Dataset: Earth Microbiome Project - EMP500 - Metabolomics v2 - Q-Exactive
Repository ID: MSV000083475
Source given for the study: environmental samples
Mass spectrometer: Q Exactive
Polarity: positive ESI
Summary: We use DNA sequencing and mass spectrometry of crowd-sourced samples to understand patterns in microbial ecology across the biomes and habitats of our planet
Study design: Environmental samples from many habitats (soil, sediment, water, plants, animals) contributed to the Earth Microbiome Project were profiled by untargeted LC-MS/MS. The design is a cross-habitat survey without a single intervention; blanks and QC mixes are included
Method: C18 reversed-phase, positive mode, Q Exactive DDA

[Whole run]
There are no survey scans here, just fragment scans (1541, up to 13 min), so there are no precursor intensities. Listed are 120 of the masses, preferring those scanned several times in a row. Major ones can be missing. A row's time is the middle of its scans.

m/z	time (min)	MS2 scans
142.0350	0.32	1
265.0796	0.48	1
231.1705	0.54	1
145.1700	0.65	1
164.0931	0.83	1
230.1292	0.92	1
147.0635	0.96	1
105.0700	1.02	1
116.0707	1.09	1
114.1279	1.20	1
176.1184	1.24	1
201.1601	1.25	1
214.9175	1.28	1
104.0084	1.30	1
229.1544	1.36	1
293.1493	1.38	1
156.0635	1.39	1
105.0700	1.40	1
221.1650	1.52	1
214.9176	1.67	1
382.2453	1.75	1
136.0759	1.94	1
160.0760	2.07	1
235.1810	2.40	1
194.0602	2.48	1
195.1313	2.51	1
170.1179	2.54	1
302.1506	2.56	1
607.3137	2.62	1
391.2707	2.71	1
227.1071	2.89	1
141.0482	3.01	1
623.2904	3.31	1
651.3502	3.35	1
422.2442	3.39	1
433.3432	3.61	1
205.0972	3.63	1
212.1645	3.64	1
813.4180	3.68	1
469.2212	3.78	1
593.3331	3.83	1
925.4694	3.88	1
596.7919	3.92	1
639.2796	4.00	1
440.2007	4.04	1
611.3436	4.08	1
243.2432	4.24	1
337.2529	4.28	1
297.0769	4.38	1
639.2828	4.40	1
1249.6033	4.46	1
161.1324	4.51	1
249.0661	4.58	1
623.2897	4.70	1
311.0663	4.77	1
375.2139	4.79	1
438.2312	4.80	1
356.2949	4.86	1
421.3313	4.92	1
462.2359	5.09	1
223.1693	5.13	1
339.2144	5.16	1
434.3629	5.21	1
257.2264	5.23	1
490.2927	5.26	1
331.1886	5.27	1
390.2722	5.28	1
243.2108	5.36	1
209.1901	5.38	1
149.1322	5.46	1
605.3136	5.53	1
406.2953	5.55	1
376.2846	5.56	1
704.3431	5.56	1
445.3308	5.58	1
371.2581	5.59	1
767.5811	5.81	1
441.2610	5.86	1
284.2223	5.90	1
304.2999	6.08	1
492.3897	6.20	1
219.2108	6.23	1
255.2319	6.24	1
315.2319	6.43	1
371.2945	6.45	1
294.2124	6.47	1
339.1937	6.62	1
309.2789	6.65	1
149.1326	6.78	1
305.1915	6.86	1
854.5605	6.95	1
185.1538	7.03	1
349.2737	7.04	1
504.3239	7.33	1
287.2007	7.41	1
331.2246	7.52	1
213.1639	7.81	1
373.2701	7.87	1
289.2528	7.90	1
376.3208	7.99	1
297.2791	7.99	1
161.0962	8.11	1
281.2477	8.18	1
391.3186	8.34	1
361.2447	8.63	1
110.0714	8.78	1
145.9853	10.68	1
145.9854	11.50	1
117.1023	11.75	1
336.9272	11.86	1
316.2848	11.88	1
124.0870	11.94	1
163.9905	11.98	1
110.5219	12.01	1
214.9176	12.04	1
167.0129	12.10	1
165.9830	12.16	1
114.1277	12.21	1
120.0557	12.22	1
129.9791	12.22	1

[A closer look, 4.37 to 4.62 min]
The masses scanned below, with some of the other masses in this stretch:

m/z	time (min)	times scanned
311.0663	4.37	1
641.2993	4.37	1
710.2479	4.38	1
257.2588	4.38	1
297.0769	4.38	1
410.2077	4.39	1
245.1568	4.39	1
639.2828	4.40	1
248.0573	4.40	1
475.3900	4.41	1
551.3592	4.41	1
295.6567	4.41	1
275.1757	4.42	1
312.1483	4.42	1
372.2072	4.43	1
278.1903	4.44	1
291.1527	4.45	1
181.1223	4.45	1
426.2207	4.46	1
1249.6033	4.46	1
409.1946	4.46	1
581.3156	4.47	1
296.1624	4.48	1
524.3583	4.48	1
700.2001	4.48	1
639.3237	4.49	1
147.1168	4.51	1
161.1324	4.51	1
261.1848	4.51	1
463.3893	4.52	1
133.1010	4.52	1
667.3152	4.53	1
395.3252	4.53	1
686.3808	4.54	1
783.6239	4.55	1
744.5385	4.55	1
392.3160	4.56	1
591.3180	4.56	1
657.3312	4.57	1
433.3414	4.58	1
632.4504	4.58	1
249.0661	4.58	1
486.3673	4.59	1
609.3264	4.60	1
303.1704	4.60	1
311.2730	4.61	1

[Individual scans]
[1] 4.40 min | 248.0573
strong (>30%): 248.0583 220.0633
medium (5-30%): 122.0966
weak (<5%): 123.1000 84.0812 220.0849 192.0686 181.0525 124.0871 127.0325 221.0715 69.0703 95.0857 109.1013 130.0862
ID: Mass differences fit CO to 220.0633. By mass alone: 122.0966 C8H12N+.

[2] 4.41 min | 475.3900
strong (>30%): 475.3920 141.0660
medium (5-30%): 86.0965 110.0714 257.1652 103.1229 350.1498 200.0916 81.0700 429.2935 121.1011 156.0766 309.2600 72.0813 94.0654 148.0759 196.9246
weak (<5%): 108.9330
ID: Ion formula probably C29H51N2O3+.
Fragment ions: 72.0813 C4H10N+ | 81.0700 C6H9+ | 86.0965 C5H12N+ | 94.0654 C6H8N+ | 103.1229 C5H15N2+ | 121.1011 C9H13+ | 141.0660 C6H9N2O2+ | 148.0759 C9H10NO+ | 257.1652 C16H21N2O+ | 475.3920 C29H51N2O3+ (precursor)

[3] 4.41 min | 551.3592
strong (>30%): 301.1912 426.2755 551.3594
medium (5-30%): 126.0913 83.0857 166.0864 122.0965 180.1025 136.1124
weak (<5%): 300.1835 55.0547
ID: Ion formula probably C32H47N4O4+.
Fragment ions: 83.0857 C6H11+ | 122.0965 C8H12N+ | 126.0913 C7H12NO+ | 136.1124 C9H14N+ | 166.0864 C9H12NO2+ | 180.1025 C10H14NO2+ | 301.1912 C18H25N2O2+ | 426.2755 C25H36N3O3+ | 551.3594 C32H47N4O4+ (precursor)

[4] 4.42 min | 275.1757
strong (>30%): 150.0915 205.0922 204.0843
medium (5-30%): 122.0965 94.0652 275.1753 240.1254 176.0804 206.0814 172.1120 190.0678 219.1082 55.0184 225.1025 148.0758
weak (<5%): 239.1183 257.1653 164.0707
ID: Ion formula probably C16H23N2O2+. A better scan would help confirm this.
Fragment ions: 55.0184 C3H3O+ | 94.0652 C6H8N+ | 122.0965 C8H12N+ | 148.0758 C9H10NO+ | 150.0915 C9H12NO+ | 164.0707 C9H10NO2+ | 172.1120 C12H14N+ | 257.1653 C16H21N2O+ (loss of H2O) | 275.1753 C16H23N2O2+ (precursor)

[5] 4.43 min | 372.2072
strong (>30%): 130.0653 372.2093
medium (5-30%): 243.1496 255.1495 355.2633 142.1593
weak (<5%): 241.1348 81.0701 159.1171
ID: Likely formula C24H25N3O ([M+H]+, ion C24H26N3O+).
Fragment ions: 130.0653 C9H8N+ | 243.1496 C15H19N2O+ | 255.1495 C16H19N2O+ | 372.2093 C24H26N3O+ (precursor)

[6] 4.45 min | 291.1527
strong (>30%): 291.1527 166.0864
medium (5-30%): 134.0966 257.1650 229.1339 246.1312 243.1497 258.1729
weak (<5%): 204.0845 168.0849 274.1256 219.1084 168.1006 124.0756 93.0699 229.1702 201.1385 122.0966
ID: Mass differences fit H2S to 257.1650, CH3NO to 246.1312, CH4S to 243.1497. By mass alone: 134.0966 C9H12N+, 124.0756 C7H10NO+, 93.0699 C7H9+.

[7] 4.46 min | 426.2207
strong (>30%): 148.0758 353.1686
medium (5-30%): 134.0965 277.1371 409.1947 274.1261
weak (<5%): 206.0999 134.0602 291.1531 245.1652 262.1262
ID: Ion formula probably C24H32N3O2S+.
Fragment ions: 134.0602 C8H8NO+ | 134.0965 C9H12N+ | 148.0758 C9H10NO+ | 206.0999 C12H16NS+ | 274.1261 C16H20NOS+ | 277.1371 C15H21N2OS+ | 291.1531 C16H23N2OS+ | 353.1686 C21H25N2OS+ (loss of C3H7NO) | 409.1947 C24H29N2O2S+ (loss of NH3)

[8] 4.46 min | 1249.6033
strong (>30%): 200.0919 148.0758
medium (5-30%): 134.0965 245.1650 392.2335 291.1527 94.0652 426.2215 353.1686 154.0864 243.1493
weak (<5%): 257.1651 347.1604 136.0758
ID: By mass alone: 154.0864 C8H12NO2+, 134.0965 C9H12N+, 94.0652 C6H8N+.

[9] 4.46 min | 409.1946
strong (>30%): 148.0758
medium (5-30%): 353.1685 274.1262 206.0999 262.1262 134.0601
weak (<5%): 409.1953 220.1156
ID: Candidate ion formulas, none certain: C24H29N2O2S+, score 0.79; C18H30N2NaO7+, score 0.20. Top candidate: [M+H]+ of C24H28N2O2S. If C24H29N2O2S+: assigned product ions: 353.1685 C21H25N2OS+, 274.1262 C16H20NOS+, 262.1262 C15H20NOS+, 220.1156 C13H18NS+, 206.0999 C12H16NS+, 148.0758 C9H10NO+, 134.0601 C8H8NO+.

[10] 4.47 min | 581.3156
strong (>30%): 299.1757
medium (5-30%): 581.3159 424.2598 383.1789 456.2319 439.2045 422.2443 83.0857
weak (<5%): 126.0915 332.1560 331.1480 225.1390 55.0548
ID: Candidate ion formulas, none certain: C32H45N4O4S+, score 0.40. By mass alone: 83.0857 C6H11+.

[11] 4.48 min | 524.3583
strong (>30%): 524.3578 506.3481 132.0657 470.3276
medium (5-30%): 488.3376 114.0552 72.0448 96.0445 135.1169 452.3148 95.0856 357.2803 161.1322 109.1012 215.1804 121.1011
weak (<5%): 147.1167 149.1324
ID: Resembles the [M+H]+ spectrum of a known compound (CC(CCC(=O)O)C1CCC2C3C(O)CC4CC(NC(C=O)C(O)C(O)C(O)CO)CCC4(C)C3CCC12C, m/z 554.3687); the precursor differs by -CH2O. (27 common, 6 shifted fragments) Formula C29H49NO7, [M+H]+. The link is tentative.
Fragment ions: 72.0448 C3H6NO+ | 95.0856 C7H11+ | 96.0445 C5H6NO+ | 109.1012 C8H13+ | 114.0552 C5H8NO2+ | 121.1011 C9H13+ | 132.0657 C5H10NO3+ | 135.1169 C10H15+ | 147.1167 C11H15+ | 149.1324 C11H17+ | 161.1322 C12H17+ | 215.1804 C16H23+ | 488.3376 C29H46NO5+ (loss of 2 H2O) | 506.3481 C29H48NO6+ (loss of H2O) | 524.3578 C29H50NO7+ (precursor)

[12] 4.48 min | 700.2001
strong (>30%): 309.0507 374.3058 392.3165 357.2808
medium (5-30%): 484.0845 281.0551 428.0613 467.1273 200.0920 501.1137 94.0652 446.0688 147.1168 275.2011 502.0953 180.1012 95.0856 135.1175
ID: By mass alone: 147.1168 C11H15+, 95.0856 C7H11+, 94.0652 C6H8N+.

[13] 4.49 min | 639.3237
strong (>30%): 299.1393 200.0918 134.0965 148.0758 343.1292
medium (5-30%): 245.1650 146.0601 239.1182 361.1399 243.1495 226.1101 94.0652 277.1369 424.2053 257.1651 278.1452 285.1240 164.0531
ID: By mass alone: 134.0965 C9H12N+, 94.0652 C6H8N+.

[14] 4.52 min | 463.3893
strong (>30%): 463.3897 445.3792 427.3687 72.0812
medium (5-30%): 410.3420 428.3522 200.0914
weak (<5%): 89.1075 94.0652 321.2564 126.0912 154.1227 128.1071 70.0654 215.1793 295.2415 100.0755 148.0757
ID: Likely formula C28H50N2O3 ([M+H]+, ion C28H51N2O3+). Likely class: Steroids and steroid derivatives.
Fragment ions: 70.0654 C4H8N+ | 72.0812 C4H10N+ | 89.1075 C4H13N2+ | 94.0652 C6H8N+ | 126.0912 C7H12NO+ | 128.1071 C7H14NO+ | 154.1227 C9H16NO+ | 215.1793 C16H23+ | 410.3420 C28H44NO+ (loss of 2 H2O + NH3) | 427.3687 C28H47N2O+ (loss of 2 H2O) | 428.3522 C28H46NO2+ (loss of H2O + NH3) | 445.3792 C28H49N2O2+ (loss of H2O) | 463.3897 C28H51N2O3+ (precursor)

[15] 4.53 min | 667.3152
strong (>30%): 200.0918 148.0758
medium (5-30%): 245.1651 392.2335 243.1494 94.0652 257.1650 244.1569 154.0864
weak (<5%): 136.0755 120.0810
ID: By mass alone: 154.0864 C8H12NO2+, 94.0652 C6H8N+.

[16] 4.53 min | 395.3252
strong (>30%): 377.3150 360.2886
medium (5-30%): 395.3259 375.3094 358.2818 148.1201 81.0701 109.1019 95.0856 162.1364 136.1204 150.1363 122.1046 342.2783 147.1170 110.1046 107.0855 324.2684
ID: Ion formula probably C23H43N2O3+.

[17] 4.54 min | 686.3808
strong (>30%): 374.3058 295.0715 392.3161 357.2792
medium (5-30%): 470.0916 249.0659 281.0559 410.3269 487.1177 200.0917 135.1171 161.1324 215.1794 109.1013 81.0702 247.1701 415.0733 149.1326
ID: By mass alone: 161.1324 C12H17+, 149.1326 C11H17+, 135.1171 C10H15+, 109.1013 C8H13+, 81.0702 C6H9+.

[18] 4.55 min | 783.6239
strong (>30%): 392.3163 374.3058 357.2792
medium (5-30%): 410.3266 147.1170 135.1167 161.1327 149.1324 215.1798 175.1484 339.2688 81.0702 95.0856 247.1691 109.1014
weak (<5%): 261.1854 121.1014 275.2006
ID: Ion formula probably C48H83N2O6+. Another ion of the same compound would help confirm this.
Fragment ions: 81.0702 C6H9+ | 95.0856 C7H11+ | 109.1014 C8H13+ | 121.1014 C9H13+ | 135.1167 C10H15+ | 147.1170 C11H15+ | 149.1324 C11H17+ | 161.1327 C12H17+ | 175.1484 C13H19+ | 215.1798 C16H23+ | 247.1691 C16H23O2+ | 261.1854 C17H25O2+ | 275.2006 C18H27O2+ | 339.2688 C24H35O+ | 357.2792 C24H37O2+ | 374.3058 C24H40NO2+ | 392.3163 C24H42NO3+ | 410.3266 C24H44NO4+

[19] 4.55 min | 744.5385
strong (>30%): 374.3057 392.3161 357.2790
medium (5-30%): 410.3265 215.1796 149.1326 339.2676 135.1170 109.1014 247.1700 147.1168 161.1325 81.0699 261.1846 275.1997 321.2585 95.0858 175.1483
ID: Candidate ion formulas, none certain: C42H75NNaO8+, score 0.14. By mass alone: 161.1325 C12H17+, 149.1326 C11H17+, 147.1168 C11H15+, 135.1170 C10H15+, 109.1014 C8H13+, 95.0858 C7H11+, 81.0699 C6H9+.

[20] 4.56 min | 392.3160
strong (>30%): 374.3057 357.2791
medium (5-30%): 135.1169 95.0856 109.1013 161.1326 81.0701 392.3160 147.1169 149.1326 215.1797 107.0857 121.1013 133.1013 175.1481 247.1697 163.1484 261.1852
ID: Ion formula C24H42NO3+; adduct and structure open. Likely class: Steroids and steroid derivatives.
Fragment ions: 81.0701 C6H9+ | 95.0856 C7H11+ | 107.0857 C8H11+ | 109.1013 C8H13+ | 121.1013 C9H13+ | 133.1013 C10H13+ | 135.1169 C10H15+ | 147.1169 C11H15+ | 149.1326 C11H17+ | 161.1326 C12H17+ | 163.1484 C12H19+ | 175.1481 C13H19+ | 215.1797 C16H23+ | 247.1697 C16H23O2+ | 261.1852 C17H25O2+ | 357.2791 C24H37O2+ (loss of H2O + NH3) | 374.3057 C24H40NO2+ (loss of H2O) | 392.3160 C24H42NO3+ (precursor)

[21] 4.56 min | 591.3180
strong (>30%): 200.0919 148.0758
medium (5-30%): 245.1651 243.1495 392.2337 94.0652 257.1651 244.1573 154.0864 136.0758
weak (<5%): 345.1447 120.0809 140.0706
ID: Likely formula C33H42N4O6 ([M+H]+, ion C33H43N4O6+). Likely class: Tetrapyrroles and derivatives.
Fragment ions: 94.0652 C6H8N+ | 120.0809 C8H10N+ | 136.0758 C8H10NO+ | 140.0706 C7H10NO2+ | 148.0758 C9H10NO+ | 154.0864 C8H12NO2+ | 200.0919 C9H14NO4+ | 243.1495 C15H19N2O+ | 244.1573 C15H20N2O+• | 245.1651 C15H21N2O+ | 257.1651 C16H21N2O+ | 345.1447 C18H21N2O5+ | 392.2337 C24H30N3O2+

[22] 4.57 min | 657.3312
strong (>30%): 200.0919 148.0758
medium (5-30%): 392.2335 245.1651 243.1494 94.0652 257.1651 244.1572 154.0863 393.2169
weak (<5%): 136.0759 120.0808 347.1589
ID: By mass alone: 154.0863 C8H12NO2+, 94.0652 C6H8N+.

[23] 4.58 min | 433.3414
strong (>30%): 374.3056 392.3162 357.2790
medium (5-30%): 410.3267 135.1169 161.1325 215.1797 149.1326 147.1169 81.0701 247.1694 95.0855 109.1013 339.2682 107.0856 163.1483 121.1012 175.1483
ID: Candidate ion formulas, none certain: C26H45N2O3+, score 0.24. By mass alone: 163.1483 C12H19+, 161.1325 C12H17+, 149.1326 C11H17+, 147.1169 C11H15+, 135.1169 C10H15+, 121.1012 C9H13+, 109.1013 C8H13+, 107.0856 C8H11+, 95.0855 C7H11+, 81.0701 C6H9+.

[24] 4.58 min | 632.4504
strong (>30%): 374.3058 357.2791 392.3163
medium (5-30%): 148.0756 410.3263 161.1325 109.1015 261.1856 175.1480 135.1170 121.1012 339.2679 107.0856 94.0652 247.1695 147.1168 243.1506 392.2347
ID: Candidate ion formulas, none certain: C35H63NNaO7+, score 0.13. By mass alone: 161.1325 C12H17+, 147.1168 C11H15+, 135.1170 C10H15+, 121.1012 C9H13+, 109.1015 C8H13+, 107.0856 C8H11+, 94.0652 C6H8N+.

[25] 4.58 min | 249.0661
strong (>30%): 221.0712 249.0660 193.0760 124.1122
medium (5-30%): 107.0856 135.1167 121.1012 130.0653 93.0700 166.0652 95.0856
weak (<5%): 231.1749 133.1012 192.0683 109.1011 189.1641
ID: Ion formula probably C15H9N2O2+.
Fragment ions: 166.0652 C12H8N+ (loss of C3HNO2) | 193.0760 C13H9N2+ (loss of C2O2) | 221.0712 C14H9N2O+ (loss of CO) | 249.0660 C15H9N2O2+ (precursor)
Candidates for C15H8N2O2 [M+H]+, with the chance of each: O=C1C(O)=Cc2ccnc3c2c1nc1ccccc13, p=13% | indolo[1,2-h][1,7]naphthyridine-6,12-dione, O=C1c2ccccc2-n2c1c1ncccc1cc2=O, p=7% | Tryptanthrin, O=C1c2ccccc2-n2c1nc1ccccc1c2=O, p=5% | other, p=75%

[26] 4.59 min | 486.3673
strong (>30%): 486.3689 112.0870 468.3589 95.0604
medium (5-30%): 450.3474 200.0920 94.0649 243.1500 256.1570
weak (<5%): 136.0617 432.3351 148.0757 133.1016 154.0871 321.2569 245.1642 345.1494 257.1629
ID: Likely formula C29H47N3O3 ([M+H]+, ion C29H48N3O3+). Likely class: Steroids and steroid derivatives.
Fragment ions: 94.0649 C6H8N+ | 95.0604 C5H7N2+ | 112.0870 C5H10N3+ | 133.1016 C10H13+ | 148.0757 C9H10NO+ | 154.0871 C8H12NO2+ | 243.1500 C15H19N2O+ | 245.1642 C15H21N2O+ | 256.1570 C16H20N2O+• | 321.2569 C24H33+ | 450.3474 C29H44N3O+ (loss of 2 H2O) | 468.3589 C29H46N3O2+ (loss of H2O) | 486.3689 C29H48N3O3+ (precursor)
Candidates for C29H47N3O3 [M+H]+, with the chance of each: CC(CCC(=O)NCCc1cnc[nH]1)C1CCC2C3CC(O)C4CC(O)CCC4(C)C3CCC12C (in silico), p=10% | other, p=90%

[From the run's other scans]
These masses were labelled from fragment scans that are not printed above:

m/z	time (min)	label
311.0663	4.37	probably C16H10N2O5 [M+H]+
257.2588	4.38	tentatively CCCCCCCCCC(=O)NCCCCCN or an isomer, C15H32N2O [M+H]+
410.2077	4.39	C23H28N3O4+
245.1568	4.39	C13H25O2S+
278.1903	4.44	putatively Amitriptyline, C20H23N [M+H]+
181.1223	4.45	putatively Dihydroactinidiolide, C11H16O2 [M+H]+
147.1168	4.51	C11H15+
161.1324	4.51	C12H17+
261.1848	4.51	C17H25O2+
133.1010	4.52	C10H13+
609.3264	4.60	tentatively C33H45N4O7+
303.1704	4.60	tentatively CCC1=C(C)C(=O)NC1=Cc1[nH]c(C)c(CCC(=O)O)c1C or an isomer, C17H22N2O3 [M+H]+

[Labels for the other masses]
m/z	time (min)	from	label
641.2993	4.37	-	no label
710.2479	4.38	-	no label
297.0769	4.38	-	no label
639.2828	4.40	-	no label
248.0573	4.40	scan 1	no label
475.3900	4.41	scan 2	tentatively C29H51N2O3+
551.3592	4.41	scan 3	tentatively C32H47N4O4+
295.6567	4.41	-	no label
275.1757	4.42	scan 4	tentatively C16H23N2O2+
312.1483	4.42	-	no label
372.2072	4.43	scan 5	probably C24H25N3O [M+H]+
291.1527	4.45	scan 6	no label
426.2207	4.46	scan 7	tentatively C24H32N3O2S+
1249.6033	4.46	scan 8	no label
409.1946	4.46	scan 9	no label
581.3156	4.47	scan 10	no label
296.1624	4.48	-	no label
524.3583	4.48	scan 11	probably C29H49NO7 [M+H]+
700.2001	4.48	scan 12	no label
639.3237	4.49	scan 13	no label
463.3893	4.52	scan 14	probably C28H50N2O3 [M+H]+
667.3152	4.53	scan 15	no label
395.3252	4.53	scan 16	tentatively C23H43N2O3+
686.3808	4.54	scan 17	no label
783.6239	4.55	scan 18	tentatively C48H83N2O6+
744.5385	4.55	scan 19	no label
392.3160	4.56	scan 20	C24H42NO3+
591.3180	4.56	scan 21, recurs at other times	probably C33H42N4O6 [M+H]+ (perhaps background, or a peak's tail)
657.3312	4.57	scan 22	no label
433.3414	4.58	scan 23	no label
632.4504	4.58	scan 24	no label
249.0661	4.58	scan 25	tentatively C15H9N2O2+
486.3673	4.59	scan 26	probably C29H47N3O3 [M+H]+
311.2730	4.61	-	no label